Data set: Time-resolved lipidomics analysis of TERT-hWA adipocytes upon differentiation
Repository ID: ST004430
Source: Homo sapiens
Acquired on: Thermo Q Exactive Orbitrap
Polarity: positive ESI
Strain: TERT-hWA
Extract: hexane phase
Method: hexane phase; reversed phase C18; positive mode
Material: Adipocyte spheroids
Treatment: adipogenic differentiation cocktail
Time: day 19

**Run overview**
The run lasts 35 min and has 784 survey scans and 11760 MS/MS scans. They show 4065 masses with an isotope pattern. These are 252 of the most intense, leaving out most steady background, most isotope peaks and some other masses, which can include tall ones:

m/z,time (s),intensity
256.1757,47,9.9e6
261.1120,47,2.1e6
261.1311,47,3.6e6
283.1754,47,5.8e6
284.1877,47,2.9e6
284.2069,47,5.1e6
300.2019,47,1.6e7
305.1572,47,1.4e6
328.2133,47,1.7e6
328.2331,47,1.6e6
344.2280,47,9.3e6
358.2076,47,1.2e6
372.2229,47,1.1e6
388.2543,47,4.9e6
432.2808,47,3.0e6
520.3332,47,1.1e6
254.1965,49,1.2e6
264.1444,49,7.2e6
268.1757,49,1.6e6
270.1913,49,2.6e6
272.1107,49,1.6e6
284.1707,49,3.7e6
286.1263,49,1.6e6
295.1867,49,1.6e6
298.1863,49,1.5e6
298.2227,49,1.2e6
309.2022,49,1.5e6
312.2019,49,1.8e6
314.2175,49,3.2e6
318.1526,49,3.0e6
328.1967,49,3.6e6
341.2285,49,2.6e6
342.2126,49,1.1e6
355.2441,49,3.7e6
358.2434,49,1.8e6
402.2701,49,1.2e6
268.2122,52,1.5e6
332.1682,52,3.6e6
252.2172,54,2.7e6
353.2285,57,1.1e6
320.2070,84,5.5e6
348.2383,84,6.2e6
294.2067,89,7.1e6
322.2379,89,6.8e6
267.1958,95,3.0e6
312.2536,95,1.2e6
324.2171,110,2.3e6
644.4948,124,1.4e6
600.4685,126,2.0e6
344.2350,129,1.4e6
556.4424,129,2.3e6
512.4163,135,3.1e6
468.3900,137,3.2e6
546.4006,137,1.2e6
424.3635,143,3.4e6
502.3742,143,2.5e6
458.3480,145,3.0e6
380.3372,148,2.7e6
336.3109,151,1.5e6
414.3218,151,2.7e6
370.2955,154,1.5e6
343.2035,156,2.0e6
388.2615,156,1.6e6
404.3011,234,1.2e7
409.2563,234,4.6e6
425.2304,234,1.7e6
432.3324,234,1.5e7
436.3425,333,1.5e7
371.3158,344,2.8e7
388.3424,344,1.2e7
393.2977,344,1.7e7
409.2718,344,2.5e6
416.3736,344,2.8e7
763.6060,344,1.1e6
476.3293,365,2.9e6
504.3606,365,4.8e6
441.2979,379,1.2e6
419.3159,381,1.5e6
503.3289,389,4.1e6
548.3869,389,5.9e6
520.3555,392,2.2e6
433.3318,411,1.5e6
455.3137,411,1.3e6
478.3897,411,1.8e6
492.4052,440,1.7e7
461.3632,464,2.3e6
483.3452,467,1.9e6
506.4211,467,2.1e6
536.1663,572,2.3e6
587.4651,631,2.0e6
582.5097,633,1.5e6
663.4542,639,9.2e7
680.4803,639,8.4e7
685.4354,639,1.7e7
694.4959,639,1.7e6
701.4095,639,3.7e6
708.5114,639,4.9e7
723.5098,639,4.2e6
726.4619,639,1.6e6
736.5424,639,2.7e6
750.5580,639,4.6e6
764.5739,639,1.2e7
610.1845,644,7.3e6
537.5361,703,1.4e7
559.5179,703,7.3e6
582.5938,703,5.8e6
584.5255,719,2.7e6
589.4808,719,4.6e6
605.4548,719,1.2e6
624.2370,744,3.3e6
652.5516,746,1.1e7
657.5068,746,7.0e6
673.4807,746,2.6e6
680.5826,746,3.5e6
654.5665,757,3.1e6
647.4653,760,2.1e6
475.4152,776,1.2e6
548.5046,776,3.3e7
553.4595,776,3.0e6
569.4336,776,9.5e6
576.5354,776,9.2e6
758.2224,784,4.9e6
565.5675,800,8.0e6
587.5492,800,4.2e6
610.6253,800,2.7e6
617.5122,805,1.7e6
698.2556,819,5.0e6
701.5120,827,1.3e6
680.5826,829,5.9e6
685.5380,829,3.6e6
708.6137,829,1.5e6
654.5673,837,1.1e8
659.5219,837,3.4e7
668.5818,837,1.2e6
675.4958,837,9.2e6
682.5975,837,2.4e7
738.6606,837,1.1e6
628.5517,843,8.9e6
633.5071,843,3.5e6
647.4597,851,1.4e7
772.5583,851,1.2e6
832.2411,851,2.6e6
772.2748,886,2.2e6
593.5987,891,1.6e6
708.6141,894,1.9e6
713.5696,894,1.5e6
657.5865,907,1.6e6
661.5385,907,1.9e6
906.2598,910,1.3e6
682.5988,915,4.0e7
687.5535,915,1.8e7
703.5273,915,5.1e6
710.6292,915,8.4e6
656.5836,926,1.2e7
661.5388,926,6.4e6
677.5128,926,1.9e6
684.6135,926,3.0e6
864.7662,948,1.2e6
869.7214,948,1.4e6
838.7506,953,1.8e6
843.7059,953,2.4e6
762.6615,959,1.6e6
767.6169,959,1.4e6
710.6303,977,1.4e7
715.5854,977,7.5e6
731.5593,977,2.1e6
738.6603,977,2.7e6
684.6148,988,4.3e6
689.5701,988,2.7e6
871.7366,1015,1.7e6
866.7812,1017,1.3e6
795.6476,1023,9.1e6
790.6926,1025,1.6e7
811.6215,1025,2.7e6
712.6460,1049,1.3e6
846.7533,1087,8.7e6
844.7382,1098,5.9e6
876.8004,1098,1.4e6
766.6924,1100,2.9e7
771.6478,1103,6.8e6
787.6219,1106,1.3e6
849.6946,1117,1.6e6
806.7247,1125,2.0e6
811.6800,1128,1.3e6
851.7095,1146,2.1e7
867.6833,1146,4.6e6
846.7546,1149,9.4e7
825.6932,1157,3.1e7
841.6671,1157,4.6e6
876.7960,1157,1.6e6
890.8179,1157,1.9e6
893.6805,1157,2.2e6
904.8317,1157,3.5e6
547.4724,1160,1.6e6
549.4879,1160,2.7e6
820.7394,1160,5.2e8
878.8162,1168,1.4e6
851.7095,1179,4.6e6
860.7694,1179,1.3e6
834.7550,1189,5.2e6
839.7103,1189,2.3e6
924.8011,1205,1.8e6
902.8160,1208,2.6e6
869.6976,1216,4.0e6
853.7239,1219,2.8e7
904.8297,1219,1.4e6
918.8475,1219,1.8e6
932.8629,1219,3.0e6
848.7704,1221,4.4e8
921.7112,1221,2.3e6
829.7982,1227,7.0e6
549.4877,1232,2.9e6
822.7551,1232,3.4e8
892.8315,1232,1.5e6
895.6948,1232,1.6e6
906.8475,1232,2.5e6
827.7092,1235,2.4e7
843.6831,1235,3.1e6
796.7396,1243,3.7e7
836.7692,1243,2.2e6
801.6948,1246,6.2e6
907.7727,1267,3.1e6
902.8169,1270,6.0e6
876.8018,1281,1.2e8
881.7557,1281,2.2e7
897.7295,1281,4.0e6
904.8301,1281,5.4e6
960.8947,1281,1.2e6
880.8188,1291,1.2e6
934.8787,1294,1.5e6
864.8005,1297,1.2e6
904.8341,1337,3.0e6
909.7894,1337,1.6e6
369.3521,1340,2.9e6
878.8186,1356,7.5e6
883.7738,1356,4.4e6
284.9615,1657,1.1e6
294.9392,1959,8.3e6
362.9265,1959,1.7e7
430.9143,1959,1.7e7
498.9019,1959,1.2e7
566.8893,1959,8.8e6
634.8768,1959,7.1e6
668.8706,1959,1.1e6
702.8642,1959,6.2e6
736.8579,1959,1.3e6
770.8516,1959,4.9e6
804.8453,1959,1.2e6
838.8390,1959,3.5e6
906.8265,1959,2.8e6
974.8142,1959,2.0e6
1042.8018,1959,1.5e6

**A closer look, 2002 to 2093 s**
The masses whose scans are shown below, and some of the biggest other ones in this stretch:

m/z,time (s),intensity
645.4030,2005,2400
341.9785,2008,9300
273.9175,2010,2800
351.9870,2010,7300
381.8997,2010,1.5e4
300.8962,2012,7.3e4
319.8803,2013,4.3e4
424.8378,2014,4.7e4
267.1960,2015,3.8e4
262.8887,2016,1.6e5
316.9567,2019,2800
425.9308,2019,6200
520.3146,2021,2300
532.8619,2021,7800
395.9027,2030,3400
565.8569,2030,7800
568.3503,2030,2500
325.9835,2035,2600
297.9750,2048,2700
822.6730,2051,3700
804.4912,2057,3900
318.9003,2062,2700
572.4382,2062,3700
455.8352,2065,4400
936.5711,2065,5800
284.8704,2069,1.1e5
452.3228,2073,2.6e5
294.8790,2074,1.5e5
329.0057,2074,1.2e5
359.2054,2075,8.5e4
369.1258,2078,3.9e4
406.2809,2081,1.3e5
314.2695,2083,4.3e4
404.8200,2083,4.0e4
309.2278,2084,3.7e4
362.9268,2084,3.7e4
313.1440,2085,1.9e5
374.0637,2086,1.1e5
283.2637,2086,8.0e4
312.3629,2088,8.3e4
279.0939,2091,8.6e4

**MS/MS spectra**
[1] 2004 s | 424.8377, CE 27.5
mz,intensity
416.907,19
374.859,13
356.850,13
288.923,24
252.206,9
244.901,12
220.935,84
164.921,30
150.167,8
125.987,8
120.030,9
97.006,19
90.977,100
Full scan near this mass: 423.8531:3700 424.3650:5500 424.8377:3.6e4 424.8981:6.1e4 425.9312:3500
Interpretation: Likely inorganic or metal-containing ion. The spectrum may be mixed.

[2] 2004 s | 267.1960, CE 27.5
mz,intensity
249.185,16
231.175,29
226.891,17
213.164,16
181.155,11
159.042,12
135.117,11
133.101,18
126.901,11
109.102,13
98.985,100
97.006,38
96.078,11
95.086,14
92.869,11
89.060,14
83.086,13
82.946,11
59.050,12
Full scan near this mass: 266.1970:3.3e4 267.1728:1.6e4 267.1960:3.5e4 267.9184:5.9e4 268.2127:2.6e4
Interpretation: Ion formula probably C16H27O3+. This scan alone may not settle the call. Some main peaks are unassigned, so the spectrum may be mixed. The spectrum may be mixed.

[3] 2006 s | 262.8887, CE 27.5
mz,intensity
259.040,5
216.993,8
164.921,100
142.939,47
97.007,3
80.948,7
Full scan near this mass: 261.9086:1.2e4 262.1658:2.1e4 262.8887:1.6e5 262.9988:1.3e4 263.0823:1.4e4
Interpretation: Likely inorganic or metal-containing ion.

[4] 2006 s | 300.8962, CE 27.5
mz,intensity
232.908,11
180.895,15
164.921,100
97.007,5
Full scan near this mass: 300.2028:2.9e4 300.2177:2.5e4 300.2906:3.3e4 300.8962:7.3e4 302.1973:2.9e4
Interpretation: Likely inorganic or metal-containing ion. The spectrum may be mixed.

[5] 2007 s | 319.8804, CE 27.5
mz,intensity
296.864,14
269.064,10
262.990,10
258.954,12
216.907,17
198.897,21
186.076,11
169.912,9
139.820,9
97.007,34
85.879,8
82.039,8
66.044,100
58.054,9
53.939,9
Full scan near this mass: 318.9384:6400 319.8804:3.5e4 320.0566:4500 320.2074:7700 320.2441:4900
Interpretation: Likely inorganic or metal-containing ion. This scan alone may not settle the call.

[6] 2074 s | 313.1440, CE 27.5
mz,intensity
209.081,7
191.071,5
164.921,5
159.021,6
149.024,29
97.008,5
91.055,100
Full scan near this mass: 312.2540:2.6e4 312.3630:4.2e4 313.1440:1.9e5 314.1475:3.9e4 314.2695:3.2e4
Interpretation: Likely Benzyl butyl phthalate, CCCCOC(=O)c1ccccc1C(=O)OCc1ccccc1 or a close isomer (C19H20O4, [M+H]+). Class: Benzene and substituted derivatives.
Peak assignments:
91.055 C7H7+
149.024 C8H5O3+
191.071 C11H11O3+
209.081 C11H13O4+

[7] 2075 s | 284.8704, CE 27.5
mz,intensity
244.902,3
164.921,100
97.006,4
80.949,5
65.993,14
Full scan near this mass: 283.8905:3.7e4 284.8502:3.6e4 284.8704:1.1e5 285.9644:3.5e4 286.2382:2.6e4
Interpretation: Likely inorganic or metal-containing ion. The spectrum may be mixed.

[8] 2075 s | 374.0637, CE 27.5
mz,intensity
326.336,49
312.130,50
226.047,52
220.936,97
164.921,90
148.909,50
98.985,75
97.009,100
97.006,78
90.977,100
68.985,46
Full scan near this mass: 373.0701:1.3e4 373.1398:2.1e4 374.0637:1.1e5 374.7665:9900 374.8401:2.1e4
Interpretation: Likely inorganic or metal-containing ion. This scan alone may not settle the call.

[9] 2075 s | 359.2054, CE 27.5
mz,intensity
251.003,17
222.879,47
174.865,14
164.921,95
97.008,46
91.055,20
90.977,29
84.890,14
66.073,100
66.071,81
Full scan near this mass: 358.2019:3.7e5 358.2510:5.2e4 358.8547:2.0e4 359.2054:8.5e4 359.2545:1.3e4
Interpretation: Ion formula probably C21H28NO4+. The selected precursor is its M+1 isotope peak.

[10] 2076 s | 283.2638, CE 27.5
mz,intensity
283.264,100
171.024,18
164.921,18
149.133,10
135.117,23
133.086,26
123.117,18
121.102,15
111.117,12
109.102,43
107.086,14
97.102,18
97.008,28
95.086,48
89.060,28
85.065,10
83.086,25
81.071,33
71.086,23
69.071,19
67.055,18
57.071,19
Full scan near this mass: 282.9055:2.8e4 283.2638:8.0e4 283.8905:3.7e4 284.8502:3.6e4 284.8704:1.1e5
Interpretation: Likely formula C18H34O2 ([M+H]+, ion C18H35O2+). The spectrum may be mixed.
Peak assignments:
57.071 C4H9+
67.055 C5H7+
69.071 C5H9+
71.086 C5H11+
81.071 C6H9+
83.086 C6H11+
85.065 C5H9O+
95.086 C7H11+
97.102 C7H13+
107.086 C8H11+
109.102 C8H13+
111.117 C8H15+
121.102 C9H13+
123.117 C9H15+
135.117 C10H15+
149.133 C11H17+
283.264 precursor

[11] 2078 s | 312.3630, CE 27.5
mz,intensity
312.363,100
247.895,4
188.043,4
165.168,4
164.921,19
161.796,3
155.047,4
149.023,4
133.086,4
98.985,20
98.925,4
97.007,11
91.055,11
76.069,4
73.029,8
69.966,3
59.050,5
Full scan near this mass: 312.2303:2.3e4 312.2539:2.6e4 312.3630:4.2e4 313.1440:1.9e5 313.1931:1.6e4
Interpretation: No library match. No confident formula. Small ions: 91.055 C7H7+, 73.029 C3H5O2+. Often a marker: 91.055 (benzyl or tropylium); isomers are possible. The spectrum may be mixed.

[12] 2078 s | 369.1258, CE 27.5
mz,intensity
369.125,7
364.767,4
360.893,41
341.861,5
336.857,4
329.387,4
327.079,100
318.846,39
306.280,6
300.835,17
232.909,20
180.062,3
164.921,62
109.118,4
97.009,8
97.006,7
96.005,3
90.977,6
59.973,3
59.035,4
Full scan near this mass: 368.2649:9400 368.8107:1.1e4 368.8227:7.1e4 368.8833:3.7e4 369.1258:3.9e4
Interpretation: The ion is C21H22O4P+. This scan alone may not settle the call. Some main peaks are unassigned, so the spectrum may be mixed. The spectrum may be mixed.

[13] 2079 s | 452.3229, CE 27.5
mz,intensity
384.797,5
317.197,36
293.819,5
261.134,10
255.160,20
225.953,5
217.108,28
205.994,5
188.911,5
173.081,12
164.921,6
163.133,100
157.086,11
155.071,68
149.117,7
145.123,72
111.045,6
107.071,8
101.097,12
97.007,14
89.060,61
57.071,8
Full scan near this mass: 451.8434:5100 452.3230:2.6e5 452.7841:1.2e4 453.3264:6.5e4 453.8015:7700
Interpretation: Tentatively Bis[2-(2-butoxyethoxy)ethyl] hexandioate, CCCCOCCOCCOC(=O)CCCCC(=O)OCCOCCOCCCC (C22H42O8, [M+NH4]+).
Peak assignments:
57.071 C4H9+
89.060 C4H9O2+
101.097 C6H13O+
107.071 C4H11O3+
111.045 C6H7O2+
145.123 C8H17O2+
149.117 C7H17O3+
155.071 C8H11O3+
157.086 C8H13O3+
163.133 C8H19O3+
173.081 C8H13O4+
217.108 C10H17O5+
Possible structures for C22H42O8 [M+NH4]+ (probability):
Bis[2-(2-butoxyethoxy)ethyl] hexandioate, CCCCOCCOCCOC(=O)CCCCC(=O)OCCOCCOCCCC (0.69)
bis[2-(2-butoxyethoxy)ethyl] 2-propylpropanedioate, CCCCOCCOCCOC(=O)C(CCC)C(=O)OCCOCCOCCCC (0.03)
not listed (0.28)

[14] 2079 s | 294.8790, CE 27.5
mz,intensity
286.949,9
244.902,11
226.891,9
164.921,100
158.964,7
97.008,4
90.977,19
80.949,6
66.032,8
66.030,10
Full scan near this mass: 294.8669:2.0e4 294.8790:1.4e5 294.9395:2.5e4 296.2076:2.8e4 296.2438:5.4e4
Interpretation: Likely inorganic or metal-containing ion.

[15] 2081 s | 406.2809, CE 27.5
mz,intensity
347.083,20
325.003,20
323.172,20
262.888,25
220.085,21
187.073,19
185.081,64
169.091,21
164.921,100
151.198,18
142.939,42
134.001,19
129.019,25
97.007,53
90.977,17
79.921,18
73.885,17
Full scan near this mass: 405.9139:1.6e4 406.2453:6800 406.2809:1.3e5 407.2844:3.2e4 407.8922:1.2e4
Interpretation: Ion formula probably C20H40NO7+. The call may need more than this one scan. Some main peaks are unassigned, so the spectrum may be mixed.

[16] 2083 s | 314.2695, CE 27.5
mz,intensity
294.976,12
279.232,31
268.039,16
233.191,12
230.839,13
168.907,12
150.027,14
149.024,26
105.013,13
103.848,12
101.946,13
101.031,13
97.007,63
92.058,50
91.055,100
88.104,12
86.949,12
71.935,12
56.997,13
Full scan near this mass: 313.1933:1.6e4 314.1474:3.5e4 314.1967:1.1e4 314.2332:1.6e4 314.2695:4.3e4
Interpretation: A weak lead: FA 18:2;O, C18H32O3, [M+NH4]+. Some main peaks are unassigned, so the spectrum may be mixed. The spectrum may be mixed.

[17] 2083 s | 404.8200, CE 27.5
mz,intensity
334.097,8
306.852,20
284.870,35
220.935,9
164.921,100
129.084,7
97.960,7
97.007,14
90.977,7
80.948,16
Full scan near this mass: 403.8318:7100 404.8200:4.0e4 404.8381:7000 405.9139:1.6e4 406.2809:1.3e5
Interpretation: Likely inorganic or metal-containing ion.

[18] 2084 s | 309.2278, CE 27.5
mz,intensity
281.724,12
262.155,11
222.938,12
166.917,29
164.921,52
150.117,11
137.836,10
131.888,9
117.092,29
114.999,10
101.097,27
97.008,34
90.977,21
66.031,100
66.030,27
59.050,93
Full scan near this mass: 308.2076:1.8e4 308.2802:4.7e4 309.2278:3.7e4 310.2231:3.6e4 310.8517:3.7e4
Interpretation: Ion formula probably C15H33O6+. The spectrum may be mixed.

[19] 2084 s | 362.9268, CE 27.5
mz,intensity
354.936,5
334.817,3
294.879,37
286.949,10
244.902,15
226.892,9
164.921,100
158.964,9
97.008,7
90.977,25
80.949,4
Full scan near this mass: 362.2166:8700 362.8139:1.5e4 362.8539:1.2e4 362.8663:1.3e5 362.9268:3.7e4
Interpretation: Likely salt cluster ion. The spectrum may be mixed.

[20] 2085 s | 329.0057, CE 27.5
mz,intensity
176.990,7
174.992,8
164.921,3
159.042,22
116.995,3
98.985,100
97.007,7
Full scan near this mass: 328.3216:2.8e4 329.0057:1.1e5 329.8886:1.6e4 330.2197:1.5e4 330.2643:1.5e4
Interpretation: Ion formula probably C9H19Cl3O4P+. The selected precursor is its M+2 isotope peak.

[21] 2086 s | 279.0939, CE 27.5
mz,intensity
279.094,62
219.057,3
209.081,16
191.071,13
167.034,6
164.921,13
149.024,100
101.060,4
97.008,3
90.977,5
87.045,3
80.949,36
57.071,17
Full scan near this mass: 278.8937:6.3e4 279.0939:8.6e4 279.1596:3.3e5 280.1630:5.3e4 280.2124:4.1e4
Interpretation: Ion formula probably C18H16OP+. Some main peaks are unassigned, so the spectrum may be mixed. The spectrum may be mixed.

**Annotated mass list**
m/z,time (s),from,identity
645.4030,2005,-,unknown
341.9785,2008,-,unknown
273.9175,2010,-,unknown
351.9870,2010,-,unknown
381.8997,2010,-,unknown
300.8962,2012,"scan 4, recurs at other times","probably an inorganic or metal-containing ion (perhaps background, or a peak's tail)"
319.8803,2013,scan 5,probably an inorganic or metal-containing ion
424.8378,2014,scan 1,probably an inorganic or metal-containing ion
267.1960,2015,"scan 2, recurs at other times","tentatively C16H27O3+ (the spectrum may be mixed) (perhaps background, or a peak's tail)"
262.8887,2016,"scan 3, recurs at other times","probably an inorganic or metal-containing ion (perhaps background, or a peak's tail)"
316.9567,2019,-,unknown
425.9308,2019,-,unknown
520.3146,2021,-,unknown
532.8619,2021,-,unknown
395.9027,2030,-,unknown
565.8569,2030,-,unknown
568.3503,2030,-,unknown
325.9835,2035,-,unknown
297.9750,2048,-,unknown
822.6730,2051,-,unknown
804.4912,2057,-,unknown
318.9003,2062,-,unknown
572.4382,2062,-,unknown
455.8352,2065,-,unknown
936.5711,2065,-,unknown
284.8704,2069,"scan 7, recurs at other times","probably an inorganic or metal-containing ion (perhaps background, or a peak's tail)"
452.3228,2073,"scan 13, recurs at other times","tentatively Bis[2-(2-butoxyethoxy)ethyl] hexandioate, C22H42O8 [M+NH4]+, usually a lab contaminant (perhaps background, or a peak's tail)"
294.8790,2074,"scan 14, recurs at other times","probably an inorganic or metal-containing ion (perhaps background, or a peak's tail)"
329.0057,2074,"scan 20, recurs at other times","perhaps an isotope peak of C9H19Cl3O4P+ (perhaps background, or a peak's tail)"
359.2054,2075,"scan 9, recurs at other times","perhaps an isotope peak of C21H28NO4+ (perhaps background, or a peak's tail)"
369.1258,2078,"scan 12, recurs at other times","probably C21H22O4P+ (the spectrum may be mixed) (perhaps background, or a peak's tail)"
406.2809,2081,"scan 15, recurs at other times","tentatively C20H40NO7+ (the spectrum may be mixed) (perhaps background, or a peak's tail)"
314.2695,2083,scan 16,"tentatively FA 18:2;O, C18H32O3 [M+NH4]+ (the spectrum may be mixed)"
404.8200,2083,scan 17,probably an inorganic or metal-containing ion
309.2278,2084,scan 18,tentatively C15H33O6+ (the spectrum may be mixed)
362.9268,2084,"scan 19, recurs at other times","probably a salt cluster ion (perhaps background, or a peak's tail)"
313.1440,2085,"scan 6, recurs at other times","likely Benzyl butyl phthalate or an isomer, C19H20O4 [M+H]+, usually a lab contaminant (perhaps background, or a peak's tail)"
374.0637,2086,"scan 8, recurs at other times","probably an inorganic or metal-containing ion (perhaps background, or a peak's tail)"
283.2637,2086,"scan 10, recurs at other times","probably C18H34O2 [M+H]+ (the spectrum may be mixed) (perhaps background, or a peak's tail)"
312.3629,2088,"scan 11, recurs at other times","unknown (perhaps background, or a peak's tail)"
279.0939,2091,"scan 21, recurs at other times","tentatively C18H16OP+ (the spectrum may be mixed) (perhaps background, or a peak's tail)"